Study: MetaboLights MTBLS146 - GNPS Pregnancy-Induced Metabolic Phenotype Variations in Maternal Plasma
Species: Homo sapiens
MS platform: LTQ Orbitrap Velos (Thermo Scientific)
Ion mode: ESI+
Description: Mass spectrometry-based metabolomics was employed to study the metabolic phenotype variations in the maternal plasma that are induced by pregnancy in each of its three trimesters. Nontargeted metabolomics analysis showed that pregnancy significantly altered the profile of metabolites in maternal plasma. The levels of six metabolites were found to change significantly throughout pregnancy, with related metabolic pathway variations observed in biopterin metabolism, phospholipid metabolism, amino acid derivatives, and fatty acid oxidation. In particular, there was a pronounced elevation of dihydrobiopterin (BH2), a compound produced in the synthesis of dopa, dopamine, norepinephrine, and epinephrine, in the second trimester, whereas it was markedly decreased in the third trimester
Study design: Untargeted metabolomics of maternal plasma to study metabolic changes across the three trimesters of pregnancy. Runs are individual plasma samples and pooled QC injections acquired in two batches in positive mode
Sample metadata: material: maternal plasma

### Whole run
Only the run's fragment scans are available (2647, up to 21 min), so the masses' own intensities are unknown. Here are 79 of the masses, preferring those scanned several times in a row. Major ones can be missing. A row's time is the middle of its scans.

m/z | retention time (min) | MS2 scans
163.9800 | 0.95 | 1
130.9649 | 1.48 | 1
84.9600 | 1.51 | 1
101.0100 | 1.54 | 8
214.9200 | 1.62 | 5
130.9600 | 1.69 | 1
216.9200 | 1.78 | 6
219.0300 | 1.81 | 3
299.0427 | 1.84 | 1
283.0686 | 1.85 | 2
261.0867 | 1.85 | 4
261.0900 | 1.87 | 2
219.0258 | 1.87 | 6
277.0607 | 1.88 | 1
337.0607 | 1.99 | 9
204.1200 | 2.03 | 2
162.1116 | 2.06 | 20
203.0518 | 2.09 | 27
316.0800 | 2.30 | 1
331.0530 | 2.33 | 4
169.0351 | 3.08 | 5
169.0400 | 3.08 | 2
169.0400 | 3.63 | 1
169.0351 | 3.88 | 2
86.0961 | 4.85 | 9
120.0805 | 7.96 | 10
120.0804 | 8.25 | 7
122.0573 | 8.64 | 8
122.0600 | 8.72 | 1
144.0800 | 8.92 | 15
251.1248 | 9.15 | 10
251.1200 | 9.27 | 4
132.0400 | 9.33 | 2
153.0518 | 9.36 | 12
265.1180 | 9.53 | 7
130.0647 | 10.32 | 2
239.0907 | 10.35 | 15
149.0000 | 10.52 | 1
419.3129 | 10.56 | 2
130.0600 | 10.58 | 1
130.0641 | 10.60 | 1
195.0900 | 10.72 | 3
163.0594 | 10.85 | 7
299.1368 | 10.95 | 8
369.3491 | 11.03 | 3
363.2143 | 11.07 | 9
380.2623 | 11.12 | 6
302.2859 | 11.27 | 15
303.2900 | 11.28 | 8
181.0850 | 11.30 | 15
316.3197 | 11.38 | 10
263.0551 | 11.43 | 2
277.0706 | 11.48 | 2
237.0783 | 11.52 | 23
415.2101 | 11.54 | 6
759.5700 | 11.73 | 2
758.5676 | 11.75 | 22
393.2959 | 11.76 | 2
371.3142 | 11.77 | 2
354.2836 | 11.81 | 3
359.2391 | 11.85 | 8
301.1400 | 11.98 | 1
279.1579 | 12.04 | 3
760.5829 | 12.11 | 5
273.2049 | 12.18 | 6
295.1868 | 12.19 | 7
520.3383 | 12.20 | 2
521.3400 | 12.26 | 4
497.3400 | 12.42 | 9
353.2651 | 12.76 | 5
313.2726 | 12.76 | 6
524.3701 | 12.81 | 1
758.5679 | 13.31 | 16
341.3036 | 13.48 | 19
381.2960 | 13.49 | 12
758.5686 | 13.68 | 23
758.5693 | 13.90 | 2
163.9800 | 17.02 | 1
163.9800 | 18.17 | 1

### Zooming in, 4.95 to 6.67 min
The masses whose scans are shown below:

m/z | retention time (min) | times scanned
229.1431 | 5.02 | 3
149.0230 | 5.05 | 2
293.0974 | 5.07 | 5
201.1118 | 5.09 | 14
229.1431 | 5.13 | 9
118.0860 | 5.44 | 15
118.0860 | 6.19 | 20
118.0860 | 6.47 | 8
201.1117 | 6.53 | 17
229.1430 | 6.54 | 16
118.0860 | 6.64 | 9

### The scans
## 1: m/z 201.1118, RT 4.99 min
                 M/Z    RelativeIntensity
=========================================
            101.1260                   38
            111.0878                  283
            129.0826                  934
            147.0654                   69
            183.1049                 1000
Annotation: Ion formula probably C10H17O4+. A better scan would help confirm this. Some main peaks are unassigned, so the spectrum may be mixed.

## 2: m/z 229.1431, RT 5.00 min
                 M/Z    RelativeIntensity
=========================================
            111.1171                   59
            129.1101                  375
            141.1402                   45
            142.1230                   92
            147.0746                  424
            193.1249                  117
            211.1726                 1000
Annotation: Ion formula probably C12H21O4+. A better scan would help confirm this. Some main peaks are unassigned, so the spectrum may be mixed.

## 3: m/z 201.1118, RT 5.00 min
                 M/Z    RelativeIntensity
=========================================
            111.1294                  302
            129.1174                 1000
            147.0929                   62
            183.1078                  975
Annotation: Ion formula probably C10H17O4+. A better scan would help confirm this. Some main peaks are unassigned, so the spectrum may be mixed.

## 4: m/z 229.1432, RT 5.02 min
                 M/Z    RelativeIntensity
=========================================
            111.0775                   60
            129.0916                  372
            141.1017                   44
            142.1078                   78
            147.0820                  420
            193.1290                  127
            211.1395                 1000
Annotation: Ion formula probably C12H21O4+. Some main peaks are unassigned, so the spectrum may be mixed.

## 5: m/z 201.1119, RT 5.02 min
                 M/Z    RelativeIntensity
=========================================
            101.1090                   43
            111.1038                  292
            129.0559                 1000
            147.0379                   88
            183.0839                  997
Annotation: Ion formula probably C10H17O4+. A better scan would help confirm this. Some main peaks are unassigned, so the spectrum may be mixed.

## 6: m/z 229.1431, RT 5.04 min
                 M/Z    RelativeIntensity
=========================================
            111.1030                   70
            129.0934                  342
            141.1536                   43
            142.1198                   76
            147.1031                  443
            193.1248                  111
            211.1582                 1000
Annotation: Ion formula probably C12H21O4+. A better scan would help confirm this. Some main peaks are unassigned, so the spectrum may be mixed.

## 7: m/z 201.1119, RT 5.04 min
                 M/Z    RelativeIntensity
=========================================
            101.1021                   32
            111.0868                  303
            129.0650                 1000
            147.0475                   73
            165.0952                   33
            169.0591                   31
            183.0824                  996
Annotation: Ion formula probably C10H17O4+. A better scan would help confirm this. Some main peaks are unassigned, so the spectrum may be mixed.

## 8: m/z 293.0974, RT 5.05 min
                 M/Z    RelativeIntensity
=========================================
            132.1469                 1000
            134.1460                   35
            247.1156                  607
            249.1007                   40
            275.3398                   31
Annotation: Ion formula probably C10H17N2O8+. This ion alone may not settle the call. Some main peaks are unassigned, so the spectrum may be mixed.

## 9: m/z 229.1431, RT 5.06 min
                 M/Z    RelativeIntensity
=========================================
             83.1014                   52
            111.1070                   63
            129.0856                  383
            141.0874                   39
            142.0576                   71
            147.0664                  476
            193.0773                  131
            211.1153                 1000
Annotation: Ion formula C12H21O4+; adduct and structure open. A better scan would help confirm this. Some main peaks are unassigned, so the spectrum may be mixed.

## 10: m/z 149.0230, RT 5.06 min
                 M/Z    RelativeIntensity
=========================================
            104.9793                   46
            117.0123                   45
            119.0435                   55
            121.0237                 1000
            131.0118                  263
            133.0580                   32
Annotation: Ion formula probably C8H5O3+. Some main peaks are unassigned, so the spectrum may be mixed.

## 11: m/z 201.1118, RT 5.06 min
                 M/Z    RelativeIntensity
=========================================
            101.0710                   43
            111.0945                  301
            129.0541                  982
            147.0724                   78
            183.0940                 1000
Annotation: Ion formula probably C10H17O4+. A better scan would help confirm this. Some main peaks are unassigned, so the spectrum may be mixed.

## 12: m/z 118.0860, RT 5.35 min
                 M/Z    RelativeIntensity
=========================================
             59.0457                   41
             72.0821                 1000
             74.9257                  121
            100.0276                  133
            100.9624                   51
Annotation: Ion formula C5H12NO2+; adduct and structure open. Class: Carboxylic acids and derivatives.
Assigned peaks:
  72.0821 C4H10N+ (loss of CH2O2)

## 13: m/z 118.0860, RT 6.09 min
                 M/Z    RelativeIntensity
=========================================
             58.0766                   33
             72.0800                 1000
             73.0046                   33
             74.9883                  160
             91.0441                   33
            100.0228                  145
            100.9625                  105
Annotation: Ion formula C5H12NO2+; adduct and structure open.
Assigned peaks:
  72.0800 C4H10N+ (loss of CH2O2)

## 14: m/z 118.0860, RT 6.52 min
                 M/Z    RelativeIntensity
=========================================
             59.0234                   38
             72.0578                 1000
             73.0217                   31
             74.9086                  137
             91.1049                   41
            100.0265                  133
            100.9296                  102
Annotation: Ion formula probably C5H12NO2+.

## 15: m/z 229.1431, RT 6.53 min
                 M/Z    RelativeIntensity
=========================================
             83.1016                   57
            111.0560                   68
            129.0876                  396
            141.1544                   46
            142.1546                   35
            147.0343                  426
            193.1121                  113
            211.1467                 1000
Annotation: Ion formula probably C12H21O4+. A better scan would help confirm this. Some main peaks are unassigned, so the spectrum may be mixed.

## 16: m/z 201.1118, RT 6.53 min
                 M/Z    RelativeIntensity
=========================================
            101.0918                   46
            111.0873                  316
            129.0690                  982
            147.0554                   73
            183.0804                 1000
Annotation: Ion formula probably C10H17O4+. A better scan would help confirm this. Some main peaks are unassigned, so the spectrum may be mixed.

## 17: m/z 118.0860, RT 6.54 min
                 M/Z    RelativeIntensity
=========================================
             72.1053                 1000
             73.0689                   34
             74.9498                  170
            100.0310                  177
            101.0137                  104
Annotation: Ion formula probably C5H12NO2+. Some main peaks are unassigned, so the spectrum may be mixed.

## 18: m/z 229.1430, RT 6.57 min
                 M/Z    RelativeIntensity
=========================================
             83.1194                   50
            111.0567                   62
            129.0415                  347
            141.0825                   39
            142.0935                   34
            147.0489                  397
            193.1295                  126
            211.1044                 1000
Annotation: Ion formula probably C12H21O4+. A better scan would help confirm this. Some main peaks are unassigned, so the spectrum may be mixed.

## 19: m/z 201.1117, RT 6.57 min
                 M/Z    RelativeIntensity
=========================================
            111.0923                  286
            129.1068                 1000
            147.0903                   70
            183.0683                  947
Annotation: Ion formula probably C10H17O4+. A better scan would help confirm this. Some main peaks are unassigned, so the spectrum may be mixed.

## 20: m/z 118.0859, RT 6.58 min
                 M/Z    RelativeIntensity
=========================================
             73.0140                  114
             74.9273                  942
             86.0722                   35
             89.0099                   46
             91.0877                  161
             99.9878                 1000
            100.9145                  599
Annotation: Ion formula probably C5H12NO2+. Some main peaks are unassigned, so the spectrum may be mixed.

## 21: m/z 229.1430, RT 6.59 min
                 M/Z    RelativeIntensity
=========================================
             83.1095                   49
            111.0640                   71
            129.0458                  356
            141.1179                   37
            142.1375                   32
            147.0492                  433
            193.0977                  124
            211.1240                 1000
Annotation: Ion formula probably C12H21O4+. A better scan would help confirm this. Some main peaks are unassigned, so the spectrum may be mixed.

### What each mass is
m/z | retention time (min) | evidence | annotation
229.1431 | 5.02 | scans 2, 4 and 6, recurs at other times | tentatively C12H21O4+ (the spectrum may be mixed) (perhaps background, or a peak's tail)
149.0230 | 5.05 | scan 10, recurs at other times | tentatively C8H5O3+ (the spectrum may be mixed) (perhaps background, or a peak's tail)
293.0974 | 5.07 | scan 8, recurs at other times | tentatively C10H17N2O8+ (the spectrum may be mixed) (perhaps background, or a peak's tail)
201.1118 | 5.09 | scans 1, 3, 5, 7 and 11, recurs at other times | tentatively C10H17O4+ (the spectrum may be mixed) (perhaps background, or a peak's tail)
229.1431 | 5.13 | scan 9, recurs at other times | probably C12H21O4+ (the spectrum may be mixed) (perhaps background, or a peak's tail)
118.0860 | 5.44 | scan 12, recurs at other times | C5H12NO2+ (perhaps background, or a peak's tail)
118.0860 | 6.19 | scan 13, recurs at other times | C5H12NO2+ (perhaps background, or a peak's tail)
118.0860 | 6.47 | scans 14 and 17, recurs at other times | tentatively C5H12NO2+ (perhaps background, or a peak's tail)
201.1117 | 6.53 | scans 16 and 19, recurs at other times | tentatively C10H17O4+ (the spectrum may be mixed) (perhaps background, or a peak's tail)
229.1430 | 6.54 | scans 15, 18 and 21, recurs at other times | tentatively C12H21O4+ (the spectrum may be mixed) (perhaps background, or a peak's tail)
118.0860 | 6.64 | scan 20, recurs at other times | tentatively C5H12NO2+ (the spectrum may be mixed) (perhaps background, or a peak's tail)